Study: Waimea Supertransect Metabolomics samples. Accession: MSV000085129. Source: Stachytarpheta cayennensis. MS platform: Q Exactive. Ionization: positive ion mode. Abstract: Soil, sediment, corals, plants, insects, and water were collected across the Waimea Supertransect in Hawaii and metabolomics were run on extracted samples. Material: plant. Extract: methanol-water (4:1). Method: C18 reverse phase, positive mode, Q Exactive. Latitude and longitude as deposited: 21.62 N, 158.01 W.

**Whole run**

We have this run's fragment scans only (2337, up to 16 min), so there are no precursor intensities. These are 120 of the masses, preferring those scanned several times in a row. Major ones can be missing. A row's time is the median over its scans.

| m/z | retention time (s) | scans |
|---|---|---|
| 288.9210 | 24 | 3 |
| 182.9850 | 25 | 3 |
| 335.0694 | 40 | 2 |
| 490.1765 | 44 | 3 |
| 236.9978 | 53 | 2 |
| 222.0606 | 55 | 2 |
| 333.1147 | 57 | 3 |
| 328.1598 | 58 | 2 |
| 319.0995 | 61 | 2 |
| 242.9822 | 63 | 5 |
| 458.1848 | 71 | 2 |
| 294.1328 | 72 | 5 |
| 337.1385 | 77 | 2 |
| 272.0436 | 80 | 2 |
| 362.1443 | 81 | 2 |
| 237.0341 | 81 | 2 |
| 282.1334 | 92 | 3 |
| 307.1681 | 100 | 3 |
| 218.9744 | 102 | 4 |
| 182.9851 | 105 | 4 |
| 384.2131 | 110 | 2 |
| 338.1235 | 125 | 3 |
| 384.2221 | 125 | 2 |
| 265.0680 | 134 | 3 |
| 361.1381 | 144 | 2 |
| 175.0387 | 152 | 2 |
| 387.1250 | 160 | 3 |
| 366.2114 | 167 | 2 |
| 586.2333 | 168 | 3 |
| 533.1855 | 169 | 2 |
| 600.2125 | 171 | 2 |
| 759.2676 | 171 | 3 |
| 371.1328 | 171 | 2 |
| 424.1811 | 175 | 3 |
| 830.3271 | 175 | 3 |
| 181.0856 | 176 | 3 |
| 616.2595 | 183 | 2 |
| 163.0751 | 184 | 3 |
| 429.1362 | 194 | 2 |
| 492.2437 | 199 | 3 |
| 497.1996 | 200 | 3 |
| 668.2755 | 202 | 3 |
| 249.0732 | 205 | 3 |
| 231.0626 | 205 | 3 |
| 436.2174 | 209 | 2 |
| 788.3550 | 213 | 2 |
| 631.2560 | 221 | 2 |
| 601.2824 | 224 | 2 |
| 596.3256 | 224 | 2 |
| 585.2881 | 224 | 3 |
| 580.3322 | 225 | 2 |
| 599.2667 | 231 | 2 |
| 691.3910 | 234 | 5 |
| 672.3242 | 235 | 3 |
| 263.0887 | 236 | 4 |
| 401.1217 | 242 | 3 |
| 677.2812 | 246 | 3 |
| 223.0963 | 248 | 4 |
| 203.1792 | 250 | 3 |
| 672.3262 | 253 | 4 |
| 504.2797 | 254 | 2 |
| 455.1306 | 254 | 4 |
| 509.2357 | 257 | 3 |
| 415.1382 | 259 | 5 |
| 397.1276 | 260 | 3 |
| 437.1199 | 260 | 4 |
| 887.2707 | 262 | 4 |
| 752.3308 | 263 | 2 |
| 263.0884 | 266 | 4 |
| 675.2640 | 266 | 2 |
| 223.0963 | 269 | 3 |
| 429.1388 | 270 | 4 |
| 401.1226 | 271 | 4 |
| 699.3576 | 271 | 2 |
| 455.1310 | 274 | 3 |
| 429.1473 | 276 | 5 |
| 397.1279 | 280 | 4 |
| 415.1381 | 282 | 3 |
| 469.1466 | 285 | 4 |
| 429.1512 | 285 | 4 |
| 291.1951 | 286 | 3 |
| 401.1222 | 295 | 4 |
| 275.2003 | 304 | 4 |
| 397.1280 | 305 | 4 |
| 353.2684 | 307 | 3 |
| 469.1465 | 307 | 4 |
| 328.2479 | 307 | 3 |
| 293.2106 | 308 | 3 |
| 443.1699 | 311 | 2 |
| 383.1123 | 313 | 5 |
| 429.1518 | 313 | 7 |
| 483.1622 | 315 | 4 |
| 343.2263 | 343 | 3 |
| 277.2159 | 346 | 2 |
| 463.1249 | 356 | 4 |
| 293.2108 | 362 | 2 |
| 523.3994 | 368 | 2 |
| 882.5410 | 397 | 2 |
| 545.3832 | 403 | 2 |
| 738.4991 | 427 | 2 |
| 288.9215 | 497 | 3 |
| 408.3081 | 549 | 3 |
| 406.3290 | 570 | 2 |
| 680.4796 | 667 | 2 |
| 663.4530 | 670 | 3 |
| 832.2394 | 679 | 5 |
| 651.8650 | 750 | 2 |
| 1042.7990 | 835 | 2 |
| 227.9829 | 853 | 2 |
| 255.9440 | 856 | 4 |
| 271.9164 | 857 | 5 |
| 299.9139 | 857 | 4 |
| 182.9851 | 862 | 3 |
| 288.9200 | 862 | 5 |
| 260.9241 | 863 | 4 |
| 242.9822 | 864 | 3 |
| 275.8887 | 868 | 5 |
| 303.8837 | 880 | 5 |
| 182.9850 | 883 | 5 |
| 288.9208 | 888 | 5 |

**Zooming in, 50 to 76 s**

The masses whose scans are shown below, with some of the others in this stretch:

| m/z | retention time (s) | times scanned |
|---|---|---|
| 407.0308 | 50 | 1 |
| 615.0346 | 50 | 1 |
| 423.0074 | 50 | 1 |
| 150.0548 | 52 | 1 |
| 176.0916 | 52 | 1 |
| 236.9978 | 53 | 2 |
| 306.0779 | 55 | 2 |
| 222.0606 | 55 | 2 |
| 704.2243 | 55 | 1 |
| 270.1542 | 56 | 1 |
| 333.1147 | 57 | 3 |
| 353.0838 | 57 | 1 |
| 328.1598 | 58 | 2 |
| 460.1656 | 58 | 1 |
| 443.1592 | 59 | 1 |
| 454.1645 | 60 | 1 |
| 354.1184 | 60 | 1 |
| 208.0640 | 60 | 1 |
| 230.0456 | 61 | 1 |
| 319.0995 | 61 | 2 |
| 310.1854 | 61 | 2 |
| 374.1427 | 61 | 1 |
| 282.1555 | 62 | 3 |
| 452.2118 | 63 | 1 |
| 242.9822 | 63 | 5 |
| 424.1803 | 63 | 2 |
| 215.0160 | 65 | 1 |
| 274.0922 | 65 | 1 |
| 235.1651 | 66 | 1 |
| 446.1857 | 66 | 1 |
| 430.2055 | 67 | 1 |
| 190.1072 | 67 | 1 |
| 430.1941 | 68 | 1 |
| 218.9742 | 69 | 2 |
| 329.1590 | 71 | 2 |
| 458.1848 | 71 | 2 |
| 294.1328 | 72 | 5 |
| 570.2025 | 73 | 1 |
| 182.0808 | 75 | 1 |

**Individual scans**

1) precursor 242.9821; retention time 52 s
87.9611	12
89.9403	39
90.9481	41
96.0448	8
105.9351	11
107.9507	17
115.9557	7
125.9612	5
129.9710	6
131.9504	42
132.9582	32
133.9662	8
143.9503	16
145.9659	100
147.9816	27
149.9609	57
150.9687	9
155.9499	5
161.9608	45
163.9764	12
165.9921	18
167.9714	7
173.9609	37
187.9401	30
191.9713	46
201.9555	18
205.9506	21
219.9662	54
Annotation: Reads as inorganic or metal-containing ion.

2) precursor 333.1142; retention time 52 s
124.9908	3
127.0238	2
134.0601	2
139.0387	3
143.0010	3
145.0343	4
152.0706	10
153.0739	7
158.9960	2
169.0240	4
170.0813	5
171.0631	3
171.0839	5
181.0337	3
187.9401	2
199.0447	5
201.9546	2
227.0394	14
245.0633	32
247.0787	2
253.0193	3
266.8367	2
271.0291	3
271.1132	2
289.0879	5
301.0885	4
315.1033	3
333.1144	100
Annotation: Ion formula probably C12H22NaO9+. A better scan would help confirm this.
Fragment ions: 139.0387 C7H7O3+ | 171.0631 C6H12NaO4+ | 181.0337 C5H9O7+ | 199.0447 C5H11O8+ | 227.0394 C6H11O9+ | 245.0633 C8H14NaO7+ | 247.0787 C8H16NaO7+ | 333.1144 C12H22NaO9+ (precursor)

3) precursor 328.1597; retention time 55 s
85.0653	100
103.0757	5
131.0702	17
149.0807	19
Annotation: Ion formula C12H26NO9+; adduct and structure open.
Fragment ions: 85.0653 C5H9O+ | 103.0757 C5H11O2+ | 131.0702 C6H11O3+ | 149.0807 C6H13O4+

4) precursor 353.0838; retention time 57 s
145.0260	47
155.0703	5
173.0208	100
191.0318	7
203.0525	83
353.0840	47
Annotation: Ion C14H18NaO9+, likely [M+Na]+ of C14H18O9; structure open. Class: Organooxygen compounds.
Fragment ions: 145.0260 C7H6NaO2+ | 155.0703 C8H11O3+ | 173.0208 C8H6NaO3+ | 191.0318 C8H8NaO4+ | 203.0525 C6H12NaO6+ | 353.0840 C14H18NaO9+ (precursor)
Chance of each structure for C14H18O9 [M+Na]+: O=C(O)C(OC1OC(CO)C(O)C(O)C1O)c1ccc(O)cc1 (in silico): 16% | none of these: 84%

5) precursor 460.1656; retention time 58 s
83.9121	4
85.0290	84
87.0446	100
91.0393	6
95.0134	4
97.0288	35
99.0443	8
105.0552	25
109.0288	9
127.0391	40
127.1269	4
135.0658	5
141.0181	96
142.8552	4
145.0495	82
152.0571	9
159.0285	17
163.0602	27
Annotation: Ion C16H30NO14+, likely [M+NH4]+ of C16H26O14; structure open.
Fragment ions: 85.0290 C4H5O2+ | 87.0446 C4H7O2+ | 91.0393 C3H7O3+ | 95.0134 C5H3O2+ | 97.0288 C5H5O2+ | 99.0443 C5H7O2+ | 105.0552 C4H9O3+ | 109.0288 C6H5O2+ | 127.0391 C6H7O3+ | 135.0658 C5H11O4+ | 141.0181 C6H5O4+ | 145.0495 C6H9O4+ | 159.0285 C6H7O5+ | 163.0602 C6H11O5+

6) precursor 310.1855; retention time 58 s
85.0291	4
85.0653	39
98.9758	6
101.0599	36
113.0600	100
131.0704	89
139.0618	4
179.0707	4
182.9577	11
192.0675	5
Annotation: Formula candidates: C13H28NO7+ 0.88. The first would be C13H24O7 as [M+NH4]+. Under C13H28NO7+: assigned ions: 179.0707 C10H11O3+, 131.0704 C6H11O3+, 113.0600 C6H9O2+, 101.0599 C5H9O2+, 85.0653 C5H9O+, 85.0291 C4H5O2+. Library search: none.

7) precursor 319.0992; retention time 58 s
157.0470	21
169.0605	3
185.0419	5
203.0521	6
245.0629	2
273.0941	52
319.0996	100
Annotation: Ion C11H20NaO9+, likely [M+Na]+ of C11H20O9; structure open.
Fragment ions: 157.0470 C5H10NaO4+ | 185.0419 C6H10NaO5+ | 203.0521 C6H12NaO6+ | 245.0629 C8H14NaO7+ | 273.0941 C10H18NaO7+ | 319.0996 C11H20NaO9+ (precursor)

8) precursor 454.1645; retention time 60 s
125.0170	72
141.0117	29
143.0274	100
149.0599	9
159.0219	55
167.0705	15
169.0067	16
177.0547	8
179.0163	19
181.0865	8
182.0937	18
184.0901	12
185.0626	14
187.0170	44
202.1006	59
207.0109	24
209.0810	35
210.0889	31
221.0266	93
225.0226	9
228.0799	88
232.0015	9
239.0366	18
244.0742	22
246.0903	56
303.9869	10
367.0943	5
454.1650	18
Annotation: Low-mass fragments fit 167.0705 C9H11O3+. Formula candidates: C20H28N3O7S+ 0.13. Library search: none.

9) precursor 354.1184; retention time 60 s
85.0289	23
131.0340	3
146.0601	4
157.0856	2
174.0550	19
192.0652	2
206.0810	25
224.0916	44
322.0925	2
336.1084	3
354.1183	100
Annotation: Ion formula C16H20NO8+; adduct and structure open.
Fragment ions: 85.0289 C4H5O2+ | 131.0340 C5H7O4+ | 146.0601 C9H8NO+ | 157.0856 C8H13O3+ | 174.0550 C10H8NO2+ | 192.0652 C10H10NO3+ | 206.0810 C11H12NO3+ | 224.0916 C11H14NO4+ | 322.0925 C15H16NO7+ | 336.1084 C16H18NO7+ | 354.1183 C16H20NO8+ (precursor)

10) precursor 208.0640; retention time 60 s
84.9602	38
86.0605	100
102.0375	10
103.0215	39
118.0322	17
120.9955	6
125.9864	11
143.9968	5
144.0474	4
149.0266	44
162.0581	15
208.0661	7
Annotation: Ion C7H14NO4S+, likely [M+H]+ of C7H13NO4S; structure open. Class: Carboxylic acids and derivatives.
Fragment ions: 86.0605 C4H8NO+ | 102.0375 C4H8NS+ | 103.0215 C4H7OS+ | 118.0322 C4H8NOS+ | 120.9955 C3H5O3S+ | 125.9864 CH4NO4S+ | 144.0474 C6H10NOS+ | 149.0266 C5H9O3S+ | 162.0581 C6H12NO2S+ | 208.0661 C7H14NO4S+ (precursor)
Chance of each structure for C7H13NO4S [M+H]+: CC(=O)NCCSCC(O)C(=O)O (in silico): 17% | S-(2-Hydroxyethyl)-N-acetyl-cysteine, CC(=O)NC(CSCCO)C(=O)O: 4% | none of these: 79%

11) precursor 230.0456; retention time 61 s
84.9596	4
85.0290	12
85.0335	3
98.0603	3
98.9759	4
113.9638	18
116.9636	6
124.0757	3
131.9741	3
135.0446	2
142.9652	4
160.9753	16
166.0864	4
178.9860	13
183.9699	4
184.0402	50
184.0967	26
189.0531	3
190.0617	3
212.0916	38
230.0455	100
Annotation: Appears at about the same time as scan 10, and the two masses fit one molecule, C7H13NO4S, as [M+H]+ there and [M+Na]+ here. So this ion is probably C7H13NNaO4S+.
Fragment ions: 85.0290 C4H5O2+ | 98.0603 C5H8NO+ | 113.9638 C3NO2S+ | 116.9636 C3HO3S+ | 124.0757 C7H10NO+ | 184.0402 C6H11NNaO2S+ | 230.0455 C7H13NNaO4S+ (precursor)

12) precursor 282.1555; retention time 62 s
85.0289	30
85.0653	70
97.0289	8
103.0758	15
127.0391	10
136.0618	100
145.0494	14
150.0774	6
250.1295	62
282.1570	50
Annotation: Neutral losses: CH4O to 250.1295. Formula candidates: C12H20N5O3+ 0.68. The first would be C12H19N5O3 as [M+H]+. Under C12H20N5O3+: fragment formulas: 250.1295 C11H16N5O2+, 150.0774 C6H8N5+, 136.0618 C5H6N5+, 127.0391 C6H7O3+, 103.0758 C5H11O2+, 97.0289 C5H5O2+, 85.0653 C5H9O+, 85.0289 C4H5O2+. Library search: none.

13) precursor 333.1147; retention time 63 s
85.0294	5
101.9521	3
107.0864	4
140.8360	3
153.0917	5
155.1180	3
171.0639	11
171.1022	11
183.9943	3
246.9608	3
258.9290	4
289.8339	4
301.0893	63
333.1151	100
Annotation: Ion C12H22NaO9+, likely [M+Na]+ of C12H22O9; structure open. A better scan would help confirm this.
Fragment ions: 85.0294 C4H5O2+ | 107.0864 C8H11+ | 153.0917 C9H13O2+ | 171.0639 C6H12NaO4+ | 171.1022 C9H15O3+ | 301.0893 C11H18NaO8+ | 333.1151 C12H22NaO9+ (precursor)

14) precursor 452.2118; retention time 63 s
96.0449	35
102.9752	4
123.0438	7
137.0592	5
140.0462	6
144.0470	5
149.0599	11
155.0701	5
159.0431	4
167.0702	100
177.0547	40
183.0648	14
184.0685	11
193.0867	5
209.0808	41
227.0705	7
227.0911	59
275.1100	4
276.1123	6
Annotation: Ion formula C19H34NO11+; adduct and structure open.
Fragment ions: 123.0438 C7H7O2+ | 137.0592 C8H9O2+ | 149.0599 C9H9O2+ | 155.0701 C8H11O3+ | 167.0702 C9H11O3+ | 177.0547 C10H9O3+ | 183.0648 C9H11O4+ | 193.0867 C11H13O3+ | 209.0808 C11H13O4+ | 227.0705 C14H11O3+ | 227.0911 C11H15O5+

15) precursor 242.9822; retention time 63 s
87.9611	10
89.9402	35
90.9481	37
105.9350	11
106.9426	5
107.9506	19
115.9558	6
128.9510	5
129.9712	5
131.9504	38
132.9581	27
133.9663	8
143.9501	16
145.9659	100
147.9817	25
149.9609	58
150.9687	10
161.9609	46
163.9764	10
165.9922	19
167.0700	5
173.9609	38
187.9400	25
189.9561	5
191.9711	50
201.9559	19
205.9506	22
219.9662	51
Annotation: Reads as inorganic or metal-containing ion.

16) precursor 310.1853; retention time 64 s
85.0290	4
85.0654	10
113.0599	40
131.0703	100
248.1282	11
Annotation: Ion formula probably C12H25N5NaO3+. This ion alone may not settle the call.
Fragment ions: 85.0290 C4H5O2+ | 85.0654 C5H9O+ | 113.0599 C6H9O2+ | 131.0703 C6H11O3+

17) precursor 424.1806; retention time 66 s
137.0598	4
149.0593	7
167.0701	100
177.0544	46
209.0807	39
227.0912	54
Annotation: Ion C17H30NO11+, likely [M+NH4]+ of C17H26O11; structure open.
Fragment ions: 137.0598 C8H9O2+ | 149.0593 C9H9O2+ | 167.0701 C9H11O3+ | 177.0544 C10H9O3+ | 209.0807 C11H13O4+ | 227.0912 C11H15O5+
Chance of each structure for C17H26O11 [M+NH4]+: COc1cc(C(O)C(O)CO)cc(OC)c1OC1OC(CO)C(O)C(O)C1O: 15% | COc1cc(C(O)C(CO)OC2OC(CO)C(O)C(O)C2O)cc(OC)c1O: 13% | COc1cc(C(OC2OC(CO)C(O)C(O)C2O)C(O)CO)cc(OC)c1O: 12% | COc1cc(C(O)C(O)COC2OC(CO)C(O)C(O)C2O)cc(OC)c1O: 3% | none of these: 57%

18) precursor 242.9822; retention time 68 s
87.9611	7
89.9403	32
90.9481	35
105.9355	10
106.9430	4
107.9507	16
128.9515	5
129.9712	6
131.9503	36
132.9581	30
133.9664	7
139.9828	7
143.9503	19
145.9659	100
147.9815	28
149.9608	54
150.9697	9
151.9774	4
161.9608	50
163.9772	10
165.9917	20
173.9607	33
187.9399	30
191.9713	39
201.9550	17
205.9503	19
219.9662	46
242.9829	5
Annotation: Reads as inorganic or metal-containing ion.

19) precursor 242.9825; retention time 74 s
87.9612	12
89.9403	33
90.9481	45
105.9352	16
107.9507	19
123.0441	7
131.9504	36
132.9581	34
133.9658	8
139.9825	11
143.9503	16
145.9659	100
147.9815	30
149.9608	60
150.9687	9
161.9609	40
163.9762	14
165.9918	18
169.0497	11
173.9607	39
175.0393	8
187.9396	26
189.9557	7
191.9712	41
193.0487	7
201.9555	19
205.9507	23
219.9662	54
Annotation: Reads as inorganic or metal-containing ion.

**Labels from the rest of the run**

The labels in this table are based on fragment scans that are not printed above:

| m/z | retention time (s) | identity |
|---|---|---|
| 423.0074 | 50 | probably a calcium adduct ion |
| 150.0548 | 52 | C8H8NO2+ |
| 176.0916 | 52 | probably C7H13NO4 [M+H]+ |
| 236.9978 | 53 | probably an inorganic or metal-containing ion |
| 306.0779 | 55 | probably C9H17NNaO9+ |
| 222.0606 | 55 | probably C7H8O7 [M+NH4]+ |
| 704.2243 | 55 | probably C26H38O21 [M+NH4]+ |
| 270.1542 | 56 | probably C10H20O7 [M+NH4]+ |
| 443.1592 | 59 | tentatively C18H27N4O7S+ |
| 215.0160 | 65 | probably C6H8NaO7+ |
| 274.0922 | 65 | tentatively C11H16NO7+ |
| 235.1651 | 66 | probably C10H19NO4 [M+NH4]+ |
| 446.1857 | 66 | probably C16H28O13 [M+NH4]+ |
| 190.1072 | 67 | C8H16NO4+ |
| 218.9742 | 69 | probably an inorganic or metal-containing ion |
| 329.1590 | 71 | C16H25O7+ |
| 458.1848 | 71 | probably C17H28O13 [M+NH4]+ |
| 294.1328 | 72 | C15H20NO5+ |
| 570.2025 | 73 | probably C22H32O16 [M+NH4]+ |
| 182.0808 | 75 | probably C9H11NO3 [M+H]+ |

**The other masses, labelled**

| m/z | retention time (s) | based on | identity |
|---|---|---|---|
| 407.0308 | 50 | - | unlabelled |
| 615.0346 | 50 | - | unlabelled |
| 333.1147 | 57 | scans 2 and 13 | probably C12H22O9 [M+Na]+ |
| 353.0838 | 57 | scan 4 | probably C14H18O9 [M+Na]+ |
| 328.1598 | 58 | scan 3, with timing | probably [M+NH4]+ of the molecule that gives 333.1147 (C12H22O9) |
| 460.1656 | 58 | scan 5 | probably C16H26O14 [M+NH4]+ |
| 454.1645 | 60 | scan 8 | unlabelled |
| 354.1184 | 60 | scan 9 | C16H20NO8+ |
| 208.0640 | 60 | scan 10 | probably C7H13NO4S [M+H]+ |
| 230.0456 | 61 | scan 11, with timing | probably [M+Na]+ of the molecule that gives 208.0640 (C7H13NO4S) |
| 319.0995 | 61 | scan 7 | probably C11H20O9 [M+Na]+ |
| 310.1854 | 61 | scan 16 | tentatively C12H25N5NaO3+ |
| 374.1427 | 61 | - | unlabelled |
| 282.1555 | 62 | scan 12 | unlabelled |
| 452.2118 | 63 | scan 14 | C19H34NO11+ |
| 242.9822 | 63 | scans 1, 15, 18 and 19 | probably an inorganic or metal-containing ion |
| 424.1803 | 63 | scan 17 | probably C17H26O11 [M+NH4]+ |
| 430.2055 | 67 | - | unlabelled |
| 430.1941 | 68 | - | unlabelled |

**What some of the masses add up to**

- At 57 s, 2 masses probably come from one molecule, C12H22O9: 333.1147 [M+Na]+ and 328.1598 [M+NH4]+.
- At 60 s, 2 masses probably come from one molecule, C7H13NO4S: 208.0640 [M+H]+ and 230.0456 [M+Na]+.